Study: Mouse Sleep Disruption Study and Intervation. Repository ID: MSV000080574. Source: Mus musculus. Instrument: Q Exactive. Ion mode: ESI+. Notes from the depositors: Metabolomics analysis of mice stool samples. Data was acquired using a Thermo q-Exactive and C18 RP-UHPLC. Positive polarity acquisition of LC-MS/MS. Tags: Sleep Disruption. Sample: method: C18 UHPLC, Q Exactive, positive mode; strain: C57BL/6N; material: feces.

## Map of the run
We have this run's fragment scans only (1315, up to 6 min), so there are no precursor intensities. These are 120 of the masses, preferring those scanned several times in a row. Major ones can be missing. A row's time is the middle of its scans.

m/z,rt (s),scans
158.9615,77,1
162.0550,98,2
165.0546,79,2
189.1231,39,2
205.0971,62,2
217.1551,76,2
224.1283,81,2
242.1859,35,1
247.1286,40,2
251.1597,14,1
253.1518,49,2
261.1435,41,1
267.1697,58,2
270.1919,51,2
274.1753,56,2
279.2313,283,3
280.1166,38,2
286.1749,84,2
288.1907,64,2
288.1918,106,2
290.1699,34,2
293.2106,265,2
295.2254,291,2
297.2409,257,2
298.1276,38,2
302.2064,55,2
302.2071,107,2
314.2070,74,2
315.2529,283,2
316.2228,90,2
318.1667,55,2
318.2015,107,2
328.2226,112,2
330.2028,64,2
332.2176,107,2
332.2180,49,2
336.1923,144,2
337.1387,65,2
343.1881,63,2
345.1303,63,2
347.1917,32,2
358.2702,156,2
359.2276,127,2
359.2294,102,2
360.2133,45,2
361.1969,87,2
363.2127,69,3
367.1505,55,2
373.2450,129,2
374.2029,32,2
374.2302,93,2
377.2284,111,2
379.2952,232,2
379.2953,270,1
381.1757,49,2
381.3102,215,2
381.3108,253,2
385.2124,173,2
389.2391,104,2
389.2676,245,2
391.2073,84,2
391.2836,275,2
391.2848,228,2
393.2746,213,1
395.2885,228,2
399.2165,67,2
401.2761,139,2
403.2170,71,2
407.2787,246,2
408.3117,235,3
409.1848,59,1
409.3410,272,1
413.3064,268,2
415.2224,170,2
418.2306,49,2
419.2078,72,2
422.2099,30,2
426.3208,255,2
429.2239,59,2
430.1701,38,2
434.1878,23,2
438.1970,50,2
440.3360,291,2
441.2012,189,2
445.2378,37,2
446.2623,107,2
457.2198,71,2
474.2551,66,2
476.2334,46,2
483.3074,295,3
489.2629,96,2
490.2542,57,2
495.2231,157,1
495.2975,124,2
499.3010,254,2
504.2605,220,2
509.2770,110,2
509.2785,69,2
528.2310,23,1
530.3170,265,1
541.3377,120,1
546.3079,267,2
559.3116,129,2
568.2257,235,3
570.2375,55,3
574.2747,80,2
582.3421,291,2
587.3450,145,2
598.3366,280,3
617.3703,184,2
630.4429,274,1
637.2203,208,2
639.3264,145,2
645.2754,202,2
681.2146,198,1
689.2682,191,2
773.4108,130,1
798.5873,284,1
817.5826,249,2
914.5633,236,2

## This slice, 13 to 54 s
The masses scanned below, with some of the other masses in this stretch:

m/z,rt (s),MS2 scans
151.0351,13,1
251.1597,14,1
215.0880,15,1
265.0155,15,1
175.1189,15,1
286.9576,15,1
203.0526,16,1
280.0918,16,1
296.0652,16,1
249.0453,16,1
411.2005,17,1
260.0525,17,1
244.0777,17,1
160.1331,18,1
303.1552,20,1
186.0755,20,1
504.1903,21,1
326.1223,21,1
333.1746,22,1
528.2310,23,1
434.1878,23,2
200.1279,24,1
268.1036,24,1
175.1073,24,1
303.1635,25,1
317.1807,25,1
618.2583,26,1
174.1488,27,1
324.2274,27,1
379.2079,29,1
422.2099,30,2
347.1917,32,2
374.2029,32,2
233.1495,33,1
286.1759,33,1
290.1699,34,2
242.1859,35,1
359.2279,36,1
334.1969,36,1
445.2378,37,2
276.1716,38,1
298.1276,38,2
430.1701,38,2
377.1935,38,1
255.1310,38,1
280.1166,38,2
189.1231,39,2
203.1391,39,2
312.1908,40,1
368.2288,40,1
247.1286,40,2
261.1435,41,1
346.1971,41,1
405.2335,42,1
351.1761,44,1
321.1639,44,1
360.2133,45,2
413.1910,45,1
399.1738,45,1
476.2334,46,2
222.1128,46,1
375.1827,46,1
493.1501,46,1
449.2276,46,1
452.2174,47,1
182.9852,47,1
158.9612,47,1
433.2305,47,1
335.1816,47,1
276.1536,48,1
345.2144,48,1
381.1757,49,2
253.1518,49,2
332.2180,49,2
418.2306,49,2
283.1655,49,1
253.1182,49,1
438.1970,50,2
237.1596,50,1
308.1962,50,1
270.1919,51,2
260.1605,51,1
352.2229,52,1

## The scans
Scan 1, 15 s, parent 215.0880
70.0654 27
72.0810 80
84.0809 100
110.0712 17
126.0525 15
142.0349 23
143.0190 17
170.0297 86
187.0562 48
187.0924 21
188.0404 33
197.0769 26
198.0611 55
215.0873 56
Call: Neutral losses: NH3 to 198.0611, H2O to 197.0769, C2H4 to 187.0562, C2H7N to 170.0297.

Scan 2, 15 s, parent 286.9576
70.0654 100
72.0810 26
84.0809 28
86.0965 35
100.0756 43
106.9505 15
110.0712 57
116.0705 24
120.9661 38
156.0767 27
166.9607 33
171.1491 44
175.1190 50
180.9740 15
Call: Fragments with one fitting formula: 86.0965 C5H12N+, 84.0809 C5H10N+, 72.0810 C4H10N+, 70.0654 C4H8N+. Often a marker: 86.0965 (leucine or isoleucine immonium), 84.0809 (lysine or pipecolate immonium), 70.0654 (proline immonium); isomers are possible.

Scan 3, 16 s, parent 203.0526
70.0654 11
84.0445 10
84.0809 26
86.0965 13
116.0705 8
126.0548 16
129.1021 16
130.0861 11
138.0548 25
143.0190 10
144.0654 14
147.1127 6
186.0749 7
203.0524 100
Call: Fragments with one fitting formula: 84.0445 C4H6NO+. Often a marker: 84.0445 (glutamate or glutamine fragment); isomers are possible.

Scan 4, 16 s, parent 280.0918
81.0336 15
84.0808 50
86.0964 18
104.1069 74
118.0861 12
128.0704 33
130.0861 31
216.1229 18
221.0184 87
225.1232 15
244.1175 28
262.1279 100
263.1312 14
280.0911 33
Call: Ion formula probably C8H20NNaO6P+.
Peak formulas, by exact mass: 81.0336 C5H5O+; 84.0808 C5H10N+; 86.0964 C5H12N+; 104.1069 C5H14NO+; 118.0861 C5H12NO2+; 128.0704 C6H10NO2+; 130.0861 C6H12NO2+; 221.0184 C5H11NaO6P+ (loss of C3H9N); 280.0911 C8H20NNaO6P+ (precursor)

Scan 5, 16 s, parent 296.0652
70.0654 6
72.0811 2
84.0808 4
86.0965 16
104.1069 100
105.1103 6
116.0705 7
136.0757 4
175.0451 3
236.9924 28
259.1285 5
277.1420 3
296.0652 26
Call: C8H20NO6P, seen as [M+K]+; assigned to Glycero-3-phosphocholine, C[N+](C)(C)CCOP(=O)([O-])OCC(O)CO.
Chance of each structure for C8H20NO6P [M+K]+: Glycero-3-phosphocholine, C[N+](C)(C)CCOP(=O)([O-])OCC(O)CO (0.93); none of these (0.07)
Peak formulas, by exact mass: 70.0654 C4H8N+; 86.0965 C5H12N+; 104.1069 C5H14NO+ choline; 116.0705 C5H10NO2+; 236.9924 C5H11KO6P+ (piece *CCOP(=O)([O-])OCC(O)CO); 296.0652 C8H20KNO6P+ (precursor)

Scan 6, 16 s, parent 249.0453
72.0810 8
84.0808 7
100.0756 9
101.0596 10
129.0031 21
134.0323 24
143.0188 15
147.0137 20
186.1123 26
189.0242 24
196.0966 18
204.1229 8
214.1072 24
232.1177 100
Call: Neutral losses: C2H4O2 to 189.0242.

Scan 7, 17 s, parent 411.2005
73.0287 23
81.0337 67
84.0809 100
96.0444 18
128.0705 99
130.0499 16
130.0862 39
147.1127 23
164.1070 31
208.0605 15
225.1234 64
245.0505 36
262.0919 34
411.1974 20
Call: Fragments with one fitting formula: 147.1127 C6H15N2O2+, 130.0499 C5H8NO3+, 84.0809 C5H10N+, 81.0337 C5H5O+, 73.0287 C3H5O2+. Often a marker: 84.0809 (lysine or pipecolate immonium); isomers are possible.

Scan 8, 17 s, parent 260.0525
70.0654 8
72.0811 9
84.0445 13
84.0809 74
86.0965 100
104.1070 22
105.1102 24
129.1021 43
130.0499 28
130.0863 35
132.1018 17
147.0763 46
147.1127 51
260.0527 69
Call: Ion formula probably C6H15NO8P+. This spectrum alone may not be enough to confirm it.
Chance of each structure for C6H14NO8P [M+H]+: glycero-3-phosphoserine, NC(COP(=O)(O)OCC(O)CO)C(=O)O (0.46); none of these (0.54)
Peak formulas, by exact mass: 70.0654 C4H8N+; 72.0811 C4H10N+; 84.0445 C4H6NO+; 84.0809 C5H10N+; 86.0965 C5H12N+; 104.1070 C5H14NO+; 130.0499 C5H8NO3+; 130.0863 C6H12NO2+; 260.0527 C6H15NO8P+ (precursor)

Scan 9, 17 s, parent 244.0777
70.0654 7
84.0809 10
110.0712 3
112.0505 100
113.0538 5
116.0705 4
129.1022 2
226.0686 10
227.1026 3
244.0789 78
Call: Ion C8H15NNaO6+, likely [M+Na]+ of C8H15NO6; structure open.

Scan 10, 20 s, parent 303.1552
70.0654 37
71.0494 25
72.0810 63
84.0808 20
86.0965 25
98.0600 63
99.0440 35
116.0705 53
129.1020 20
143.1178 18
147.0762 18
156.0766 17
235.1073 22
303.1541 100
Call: Ion formula probably C13H23N2O6+. This ion alone may not settle the call.
Peak formulas, by exact mass: 70.0654 C4H8N+; 71.0494 C4H7O+; 72.0810 C4H10N+; 84.0808 C5H10N+; 86.0965 C5H12N+; 98.0600 C5H8NO+; 99.0440 C5H7O2+; 116.0705 C5H10NO2+; 129.1020 C6H13N2O+; 143.1178 C7H15N2O+; 147.0762 C5H11N2O3+; 235.1073 C12H15N2O3+; 303.1541 C13H23N2O6+ (precursor)

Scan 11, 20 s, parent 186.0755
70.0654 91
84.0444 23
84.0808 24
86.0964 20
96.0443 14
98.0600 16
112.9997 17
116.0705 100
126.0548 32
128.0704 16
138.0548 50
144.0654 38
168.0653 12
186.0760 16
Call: Composition C8H12NO4+; not identified further. May be an in-source fragment.
Peak formulas, by exact mass: 70.0654 C4H8N+; 84.0444 C4H6NO+; 84.0808 C5H10N+; 86.0964 C5H12N+ (loss of C3O4); 96.0443 C5H6NO+ (loss of C3H6O3); 98.0600 C5H8NO+ (loss of C3H4O3); 116.0705 C5H10NO2+ (loss of C3H2O2); 126.0548 C6H8NO2+ (loss of C2H4O2); 128.0704 C6H10NO2+ (loss of C2H2O2); 138.0548 C7H8NO2+ (loss of CH4O2); 144.0654 C6H10NO3+ (loss of C2H2O); 168.0653 C8H10NO3+ (loss of H2O); 186.0760 C8H12NO4+ (precursor)

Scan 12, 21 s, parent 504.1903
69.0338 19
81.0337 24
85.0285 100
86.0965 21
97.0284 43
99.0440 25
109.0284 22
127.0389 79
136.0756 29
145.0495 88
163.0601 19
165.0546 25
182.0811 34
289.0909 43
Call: Composition C18H34NO15+; not identified further.
Peak formulas, by exact mass: 69.0338 C4H5O+; 81.0337 C5H5O+; 85.0285 C4H5O2+; 97.0284 C5H5O2+; 99.0440 C5H7O2+; 109.0284 C6H5O2+; 127.0389 C6H7O3+; 145.0495 C6H9O4+; 163.0601 C6H11O5+; 165.0546 C9H9O3+; 182.0811 C9H12NO3+

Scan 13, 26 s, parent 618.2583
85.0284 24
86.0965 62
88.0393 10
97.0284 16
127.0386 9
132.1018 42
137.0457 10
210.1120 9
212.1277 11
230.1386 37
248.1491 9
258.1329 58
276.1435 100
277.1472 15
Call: Composition C24H44NO17+; not identified further.
Peak formulas, by exact mass: 85.0284 C4H5O2+; 86.0965 C5H12N+; 88.0393 C3H6NO2+; 97.0284 C5H5O2+; 127.0386 C6H7O3+; 132.1018 C6H14NO2+; 210.1120 C11H16NO3+; 212.1277 C11H18NO3+; 230.1386 C11H20NO4+; 248.1491 C11H22NO5+; 258.1329 C12H20NO5+; 276.1435 C12H22NO6+

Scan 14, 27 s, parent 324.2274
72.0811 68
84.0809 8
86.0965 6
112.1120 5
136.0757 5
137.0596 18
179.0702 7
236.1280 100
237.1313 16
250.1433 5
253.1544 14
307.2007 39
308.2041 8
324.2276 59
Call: Ion C17H30N3O3+, likely [M+H]+ of C17H29N3O3; structure open.
Chance of each structure for C17H29N3O3 [M+H]+: COc1cc(CCC(=O)NCCCNCCCCN)ccc1O (in silico) (0.19); COc1cc(CCC(=O)NCCCCNCCCN)ccc1O (in silico) (0.03); none of these (0.78)
Peak formulas, by exact mass: 72.0811 C4H10N+; 84.0809 C5H10N+; 86.0965 C5H12N+; 112.1120 C7H14N+; 136.0757 C8H10NO+; 137.0596 C8H9O2+; 179.0702 C10H11O3+; 236.1280 C13H18NO3+ (loss of C4H12N2); 250.1433 C14H20NO3+ (loss of C3H10N2); 253.1544 C13H21N2O3+ (loss of C4H9N); 307.2007 C17H27N2O3+ (loss of NH3); 324.2276 C17H30N3O3+ (precursor)

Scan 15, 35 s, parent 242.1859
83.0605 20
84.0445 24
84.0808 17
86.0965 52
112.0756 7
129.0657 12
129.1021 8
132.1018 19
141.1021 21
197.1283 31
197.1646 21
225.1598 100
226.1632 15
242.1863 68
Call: Ion formula probably C12H24N3O2+.
Chance of each structure for C12H23N3O2 [M+H]+: 3-(4-aminobutyl)-6-(2-methylpropyl)piperazine-2,5-dione, CC(C)CC1NC(=O)C(CCCCN)NC1=O (0.28); 3-(4-aminobutyl)-6-[(2S)-butan-2-yl]piperazine-2,5-dione, CCC(C)C1NC(=O)C(CCCCN)NC1=O (in silico) (0.04); none of these (0.68)
Peak formulas, by exact mass: 83.0605 C4H7N2+; 84.0445 C4H6NO+; 84.0808 C5H10N+; 86.0965 C5H12N+; 112.0756 C6H10NO+; 129.0657 C5H9N2O2+; 129.1021 C6H13N2O+; 132.1018 C6H14NO2+; 141.1021 C7H13N2O+; 197.1283 C10H17N2O2+ (loss of C2H7N); 197.1646 C11H21N2O+ (loss of CH3NO); 225.1598 C12H21N2O2+ (loss of NH3); 242.1863 C12H24N3O2+ (precursor)

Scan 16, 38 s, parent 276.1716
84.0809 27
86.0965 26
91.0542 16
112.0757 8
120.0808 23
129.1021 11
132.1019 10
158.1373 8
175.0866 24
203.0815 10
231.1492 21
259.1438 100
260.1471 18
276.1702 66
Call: Composition C15H22N3O2+; not identified further.
Chance of each structure for C15H21N3O2 [M+H]+: 3-(4-aminobutyl)-6-benzylpiperazine-2,5-dione, NCCCCC1NC(=O)C(Cc2ccccc2)NC1=O (0.41); none of these (0.59)
Peak formulas, by exact mass: 84.0809 C5H10N+; 86.0965 C5H12N+; 91.0542 C7H7+; 112.0757 C6H10NO+; 129.1021 C6H13N2O+; 132.1019 C6H14NO2+; 175.0866 C10H11N2O+; 203.0815 C11H11N2O2+ (loss of C4H11N); 231.1492 C14H19N2O+ (loss of CH3NO); 259.1438 C15H19N2O2+ (loss of NH3); 276.1702 C15H22N3O2+ (precursor)

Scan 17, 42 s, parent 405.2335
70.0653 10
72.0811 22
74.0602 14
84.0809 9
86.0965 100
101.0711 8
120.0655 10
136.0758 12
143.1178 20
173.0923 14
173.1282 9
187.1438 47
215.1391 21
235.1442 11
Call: Ion formula probably C17H33N4O7+.
Peak formulas, by exact mass: 70.0653 C4H8N+; 72.0811 C4H10N+; 74.0602 C3H8NO+; 84.0809 C5H10N+; 86.0965 C5H12N+; 101.0711 C4H9N2O+; 136.0758 C8H10NO+; 143.1178 C7H15N2O+; 173.0923 C7H13N2O3+; 173.1282 C8H17N2O2+; 187.1438 C9H19N2O2+; 215.1391 C10H19N2O3+

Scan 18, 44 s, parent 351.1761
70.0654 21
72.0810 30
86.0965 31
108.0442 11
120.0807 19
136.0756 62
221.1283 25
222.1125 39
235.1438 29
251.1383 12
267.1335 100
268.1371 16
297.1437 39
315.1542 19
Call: Ion C14H27N2O8+, likely [M+H]+ of C14H26N2O8; structure open.
Chance of each structure for C14H26N2O8 [M+H]+: CC(C)CC(NC(=O)CNCC(=O)C(O)C(O)C(O)CO)C(=O)O (in silico) (0.10); CCC(C)C(NC(=O)CNCC(=O)C(O)C(O)C(O)CO)C(=O)O (in silico) (0.03); none of these (0.87)
Peak formulas, by exact mass: 70.0654 C4H8N+; 72.0810 C4H10N+; 86.0965 C5H12N+; 108.0442 C6H6NO+; 136.0756 C8H10NO+; 221.1283 C12H17N2O2+; 222.1125 C12H16NO3+; 235.1438 C13H19N2O2+; 251.1383 C13H19N2O3+; 267.1335 C13H19N2O4+; 297.1437 C14H21N2O5+ (loss of 3 H2O); 315.1542 C14H23N2O6+ (loss of 2 H2O)

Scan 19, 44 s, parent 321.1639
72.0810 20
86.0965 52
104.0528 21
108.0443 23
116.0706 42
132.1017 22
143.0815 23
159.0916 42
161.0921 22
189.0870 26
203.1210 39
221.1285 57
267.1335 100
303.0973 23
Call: Ion C13H25N2O7+, likely [M+H]+ of C13H24N2O7; structure open.
Peak formulas, by exact mass: 72.0810 C4H10N+; 86.0965 C5H12N+; 108.0443 C6H6NO+; 116.0706 C5H10NO2+; 132.1017 C6H14NO2+; 143.0815 C6H11N2O2+; 159.0916 C10H11N2+; 161.0921 C6H13N2O3+; 189.0870 C7H13N2O4+; 221.1285 C12H17N2O2+; 267.1335 C13H19N2O4+ (loss of 3 H2O)

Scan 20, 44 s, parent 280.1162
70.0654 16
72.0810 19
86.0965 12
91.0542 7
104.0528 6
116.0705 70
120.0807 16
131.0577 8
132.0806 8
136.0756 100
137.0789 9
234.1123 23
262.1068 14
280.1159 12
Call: Ion formula probably C14H18NO5+. A better scan would help confirm this.
Peak formulas, by exact mass: 70.0654 C4H8N+; 72.0810 C4H10N+; 86.0965 C5H12N+; 91.0542 C7H7+; 116.0705 C5H10NO2+; 132.0806 C9H10N+; 136.0756 C8H10NO+; 234.1123 C13H16NO3+ (loss of CH2O2); 262.1068 C14H16NO4+ (loss of H2O); 280.1159 C14H18NO5+ (precursor)

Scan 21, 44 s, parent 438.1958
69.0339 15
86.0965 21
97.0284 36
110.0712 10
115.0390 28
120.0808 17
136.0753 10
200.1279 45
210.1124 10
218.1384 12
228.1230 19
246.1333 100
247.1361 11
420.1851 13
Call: Formula candidates: C18H32NO11+, score 0.89; C22H32NO6S+, score 0.10. Under C18H32NO11+: fragment formulas: 420.1851 C18H30NO10+, 246.1333 C11H20NO5+, 228.1230 C11H18NO4+, 218.1384 C10H20NO4+, 210.1124 C11H16NO3+, 200.1279 C10H18NO3+, 136.0753 C8H10NO+, 115.0390 C5H7O3+, 97.0284 C5H5O2+, 86.0965 C5H12N+, 69.0339 C4H5O+. Neutral losses: H2O to 420.1851.

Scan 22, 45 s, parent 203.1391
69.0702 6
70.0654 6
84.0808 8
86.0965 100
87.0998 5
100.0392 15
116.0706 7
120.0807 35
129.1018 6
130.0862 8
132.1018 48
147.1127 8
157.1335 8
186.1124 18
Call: Ion C9H19N2O3+, likely [M+H]+ of C9H18N2O3; structure open. Likely class: Carboxylic acids and derivatives.
Chance of each structure for C9H18N2O3 [M+H]+: 2-(3-aminopropanoylamino)-3-methylpentanoic acid, CCC(C)C(NC(=O)CCN)C(=O)O (0.10); none of these (0.90)
Peak formulas, by exact mass: 69.0702 C5H9+; 70.0654 C4H8N+; 84.0808 C5H10N+; 86.0965 C5H12N+; 100.0392 C4H6NO2+; 116.0706 C5H10NO2+ (loss of C4H9NO); 129.1018 C6H13N2O+ (loss of C3H6O2); 130.0862 C6H12NO2+ (loss of C3H7NO); 132.1018 C6H14NO2+ (loss of C3H5NO); 147.1127 C6H15N2O2+ (loss of C3H4O); 157.1335 C8H17N2O+ (loss of CH2O2); 186.1124 C9H16NO3+ (loss of NH3)

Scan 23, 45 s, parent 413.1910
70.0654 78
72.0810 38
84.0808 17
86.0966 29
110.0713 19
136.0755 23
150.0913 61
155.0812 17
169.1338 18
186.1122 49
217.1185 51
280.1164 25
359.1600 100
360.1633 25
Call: Formula candidates: C19H29N2O8+, score 0.70. Top candidate: [M+H]+ of C19H28N2O8. Under C19H29N2O8+: assigned product ions: 359.1600 C19H23N2O5+, 280.1164 C14H18NO5+, 217.1185 C9H17N2O4+, 186.1122 C9H16NO3+, 169.1338 C9H17N2O+, 155.0812 C7H11N2O2+, 150.0913 C9H12NO+, 136.0755 C8H10NO+, 86.0966 C5H12N+, 84.0808 C5H10N+, 72.0810 C4H10N+, 70.0654 C4H8N+. Neutral losses: 3 H2O to 359.1600.

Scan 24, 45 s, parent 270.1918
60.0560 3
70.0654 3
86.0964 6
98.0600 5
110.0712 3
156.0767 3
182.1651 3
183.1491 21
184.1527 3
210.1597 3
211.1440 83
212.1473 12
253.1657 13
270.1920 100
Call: [M+H]+ of C12H23N5O2; a weak lead is cyclo(L-Leu-Arg), CC(C)CC1NC(=O)C(CCCNC(=N)N)NC1=O or something close to it.
Chance of each structure for C12H23N5O2 [M+H]+: cyclo(L-Leu-Arg), CC(C)CC1NC(=O)C(CCCNC(=N)N)NC1=O (0.36); CCC(C)C1NC(=O)C(CCCNC(=N)N)NC1=O (in silico) (0.08); none of these (0.56)
Peak formulas, by exact mass: 86.0964 C5H12N+; 98.0600 C5H8NO+; 183.1491 C10H19N2O+ (loss of C2H5N3O); 211.1440 C11H19N2O2+ (loss of CH5N3); 253.1657 C12H21N4O2+ (loss of NH3); 270.1920 C12H24N5O2+ (precursor)

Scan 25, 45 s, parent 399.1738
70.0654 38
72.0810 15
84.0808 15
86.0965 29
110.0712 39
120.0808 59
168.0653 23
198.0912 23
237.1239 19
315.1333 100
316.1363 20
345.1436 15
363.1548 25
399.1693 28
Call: Neutral losses: 3 H2O to 345.1436. Fragments with one fitting formula: 86.0965 C5H12N+, 84.0808 C5H10N+, 72.0810 C4H10N+, 70.0654 C4H8N+. Often a marker: 86.0965 (leucine or isoleucine immonium), 84.0808 (lysine or pipecolate immonium), 70.0654 (proline immonium); isomers are possible.

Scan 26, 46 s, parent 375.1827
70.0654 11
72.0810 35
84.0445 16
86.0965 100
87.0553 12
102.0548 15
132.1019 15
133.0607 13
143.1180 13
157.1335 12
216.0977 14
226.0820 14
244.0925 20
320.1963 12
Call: Fragments with one fitting formula: 143.1180 C7H15N2O+, 102.0548 C4H8NO2+, 87.0553 C3H7N2O+, 86.0965 C5H12N+, 84.0445 C4H6NO+, 72.0810 C4H10N+, 70.0654 C4H8N+. Often a marker: 86.0965 (leucine or isoleucine immonium), 84.0445 (glutamate or glutamine fragment); isomers are possible.

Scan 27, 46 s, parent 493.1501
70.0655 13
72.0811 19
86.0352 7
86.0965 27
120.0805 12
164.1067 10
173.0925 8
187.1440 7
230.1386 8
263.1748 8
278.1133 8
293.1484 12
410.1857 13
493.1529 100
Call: Fragments with one fitting formula: 86.0965 C5H12N+, 72.0811 C4H10N+, 70.0655 C4H8N+. Often a marker: 86.0965 (leucine or isoleucine immonium), 70.0655 (proline immonium); isomers are possible.

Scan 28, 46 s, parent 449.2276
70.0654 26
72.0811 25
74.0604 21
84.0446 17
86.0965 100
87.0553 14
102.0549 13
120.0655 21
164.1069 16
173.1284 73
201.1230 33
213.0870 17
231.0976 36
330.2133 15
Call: Formula candidates: C23H33N2O7+, score 0.31. Fragments with one fitting formula: 102.0549 C4H8NO2+, 87.0553 C3H7N2O+, 86.0965 C5H12N+, 84.0446 C4H6NO+, 74.0604 C3H8NO+, 72.0811 C4H10N+, 70.0654 C4H8N+. Often a marker: 86.0965 (leucine or isoleucine immonium), 84.0446 (glutamate or glutamine fragment), 70.0654 (proline immonium); isomers are possible.

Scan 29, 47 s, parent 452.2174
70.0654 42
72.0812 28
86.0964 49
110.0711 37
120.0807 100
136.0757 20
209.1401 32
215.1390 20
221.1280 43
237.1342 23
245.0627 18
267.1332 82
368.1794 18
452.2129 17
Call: Ion formula probably C25H30N3O5+.
Peak formulas, by exact mass: 70.0654 C4H8N+; 72.0812 C4H10N+; 86.0964 C5H12N+; 110.0711 C5H8N3+; 136.0757 C8H10NO+; 209.1401 C12H19NO2+•; 215.1390 C10H19N2O3+; 221.1280 C12H17N2O2+; 267.1332 C13H19N2O4+; 452.2129 C25H30N3O5+ (precursor)

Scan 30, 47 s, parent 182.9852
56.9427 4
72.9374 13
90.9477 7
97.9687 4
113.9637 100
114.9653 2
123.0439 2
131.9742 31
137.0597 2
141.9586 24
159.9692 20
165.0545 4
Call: Likely inorganic or metal-containing ion.

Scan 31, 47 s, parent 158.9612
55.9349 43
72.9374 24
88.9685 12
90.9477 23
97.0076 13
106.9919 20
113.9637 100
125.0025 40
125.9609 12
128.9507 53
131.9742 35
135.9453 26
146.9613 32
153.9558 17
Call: Likely inorganic or metal-containing ion.

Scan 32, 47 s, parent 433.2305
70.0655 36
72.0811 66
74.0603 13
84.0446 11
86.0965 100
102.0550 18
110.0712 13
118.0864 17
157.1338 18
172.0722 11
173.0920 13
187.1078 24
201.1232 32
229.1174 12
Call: Ion C18H33N4O8+, likely [M+H]+ of C18H32N4O8; structure open. A better scan would help confirm this.
Peak formulas, by exact mass: 70.0655 C4H8N+; 72.0811 C4H10N+; 74.0603 C3H8NO+; 84.0446 C4H6NO+; 86.0965 C5H12N+; 102.0550 C4H8NO2+; 110.0712 C5H8N3+; 118.0864 C5H12NO2+; 157.1338 C8H17N2O+; 172.0722 C6H10N3O3+; 173.0920 C7H13N2O3+; 187.1078 C8H15N2O3+; 201.1232 C9H17N2O3+; 229.1174 C10H17N2O4+

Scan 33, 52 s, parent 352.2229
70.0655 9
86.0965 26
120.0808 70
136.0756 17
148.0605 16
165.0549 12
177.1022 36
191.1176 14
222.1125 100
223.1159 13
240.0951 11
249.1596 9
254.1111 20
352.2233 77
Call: Ion C18H30N3O4+, likely [M+H]+ of C18H29N3O4; structure open. Likely class: Phenols.
Chance of each structure for C18H29N3O4 [M+H]+: CC(=O)NCCCCNCCCNC(=O)CCc1ccc(O)c(O)c1 (in silico) (0.15); CC(=O)NCCCNCCCCNC(=O)CCc1ccc(O)c(O)c1 (in silico) (0.06); none of these (0.79)
Peak formulas, by exact mass: 70.0655 C4H8N+; 86.0965 C5H12N+; 136.0756 C8H10NO+; 148.0605 C5H10NO4+; 165.0549 C9H9O3+; 177.1022 C10H13N2O+; 191.1176 C11H15N2O+; 222.1125 C12H16NO3+; 249.1596 C14H21N2O2+; 352.2233 C18H30N3O4+ (precursor)

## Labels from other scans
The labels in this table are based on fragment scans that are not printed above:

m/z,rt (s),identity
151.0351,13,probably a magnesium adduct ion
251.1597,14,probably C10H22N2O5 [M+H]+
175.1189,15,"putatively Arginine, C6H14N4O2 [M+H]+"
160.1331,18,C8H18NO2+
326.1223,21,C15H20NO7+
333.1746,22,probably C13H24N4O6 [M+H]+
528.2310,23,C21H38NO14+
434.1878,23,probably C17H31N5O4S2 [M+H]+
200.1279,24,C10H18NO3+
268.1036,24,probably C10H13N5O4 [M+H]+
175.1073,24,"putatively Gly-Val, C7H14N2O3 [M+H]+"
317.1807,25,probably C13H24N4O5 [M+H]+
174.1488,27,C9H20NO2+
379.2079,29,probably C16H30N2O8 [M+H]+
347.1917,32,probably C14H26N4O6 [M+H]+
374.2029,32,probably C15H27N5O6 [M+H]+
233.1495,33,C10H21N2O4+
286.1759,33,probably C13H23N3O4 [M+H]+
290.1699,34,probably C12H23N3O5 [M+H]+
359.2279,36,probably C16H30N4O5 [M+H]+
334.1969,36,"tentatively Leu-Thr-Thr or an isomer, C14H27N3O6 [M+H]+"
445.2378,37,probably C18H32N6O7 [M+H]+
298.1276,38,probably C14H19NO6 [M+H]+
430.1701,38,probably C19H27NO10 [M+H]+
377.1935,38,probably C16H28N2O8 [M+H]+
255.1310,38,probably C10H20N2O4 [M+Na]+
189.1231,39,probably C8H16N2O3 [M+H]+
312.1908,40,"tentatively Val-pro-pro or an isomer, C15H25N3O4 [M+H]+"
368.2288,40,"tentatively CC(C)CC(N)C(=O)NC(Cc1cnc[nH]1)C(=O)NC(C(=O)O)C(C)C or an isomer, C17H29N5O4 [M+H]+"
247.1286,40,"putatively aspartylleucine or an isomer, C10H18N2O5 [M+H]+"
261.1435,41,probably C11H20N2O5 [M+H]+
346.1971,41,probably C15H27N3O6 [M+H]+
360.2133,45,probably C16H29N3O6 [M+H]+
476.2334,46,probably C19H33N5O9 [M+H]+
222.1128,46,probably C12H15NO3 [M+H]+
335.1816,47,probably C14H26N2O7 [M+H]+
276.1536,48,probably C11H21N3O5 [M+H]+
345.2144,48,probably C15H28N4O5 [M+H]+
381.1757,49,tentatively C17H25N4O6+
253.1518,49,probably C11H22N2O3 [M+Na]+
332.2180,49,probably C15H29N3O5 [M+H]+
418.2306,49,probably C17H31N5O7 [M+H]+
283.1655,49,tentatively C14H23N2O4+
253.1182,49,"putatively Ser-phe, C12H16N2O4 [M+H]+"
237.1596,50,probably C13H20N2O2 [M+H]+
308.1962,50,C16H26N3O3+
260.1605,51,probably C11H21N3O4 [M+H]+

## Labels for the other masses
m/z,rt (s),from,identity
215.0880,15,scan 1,not assigned
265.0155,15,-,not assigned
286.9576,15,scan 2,not assigned
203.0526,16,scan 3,not assigned
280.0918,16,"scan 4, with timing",probably [M+Na]+ of the molecule that gives 296.0652 (Glycero-3-phosphocholine)
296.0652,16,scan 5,"Glycero-3-phosphocholine, C8H20NO6P [M+K]+"
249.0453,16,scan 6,not assigned
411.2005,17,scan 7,not assigned
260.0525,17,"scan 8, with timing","tentatively C6H15NO8P+, though it may just be [M+K]+ of the molecule that gives 244.0777 (C8H15NO6)"
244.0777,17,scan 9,probably C8H15NO6 [M+Na]+
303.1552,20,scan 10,tentatively C13H23N2O6+
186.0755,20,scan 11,C8H12NO4+
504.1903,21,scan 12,C18H34NO15+
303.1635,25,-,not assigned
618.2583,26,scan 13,C24H44NO17+
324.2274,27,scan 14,probably C17H29N3O3 [M+H]+
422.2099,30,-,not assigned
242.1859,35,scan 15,tentatively C12H24N3O2+
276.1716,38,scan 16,C15H22N3O2+
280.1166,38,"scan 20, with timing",probably [M+H-H2O]+ of the molecule that gives 298.1276 (C14H19NO6)
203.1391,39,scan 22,probably C9H18N2O3 [M+H]+
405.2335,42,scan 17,tentatively C17H33N4O7+
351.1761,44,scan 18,probably C14H26N2O8 [M+H]+
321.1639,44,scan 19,probably C13H24N2O7 [M+H]+
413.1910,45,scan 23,not assigned
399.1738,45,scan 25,not assigned
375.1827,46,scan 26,not assigned
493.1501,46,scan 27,not assigned
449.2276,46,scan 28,not assigned
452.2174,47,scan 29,tentatively C25H30N3O5+
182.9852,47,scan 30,probably an inorganic or metal-containing ion
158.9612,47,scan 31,probably an inorganic or metal-containing ion
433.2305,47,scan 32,probably C18H32N4O8 [M+H]+
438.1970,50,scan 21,not assigned
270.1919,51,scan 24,"tentatively cyclo(L-Leu-Arg) or an isomer, C12H23N5O2 [M+H]+"
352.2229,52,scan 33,probably C18H29N3O4 [M+H]+

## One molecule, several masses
- At 16 s, 2 masses probably come from one molecule, Glycero-3-phosphocholine (C8H20NO6P): 296.0652 [M+K]+ and 280.0918 [M+Na]+.
- At 38 s, 2 masses probably come from one molecule, C14H19NO6: 298.1276 [M+H]+ and 280.1166 [M+H-H2O]+.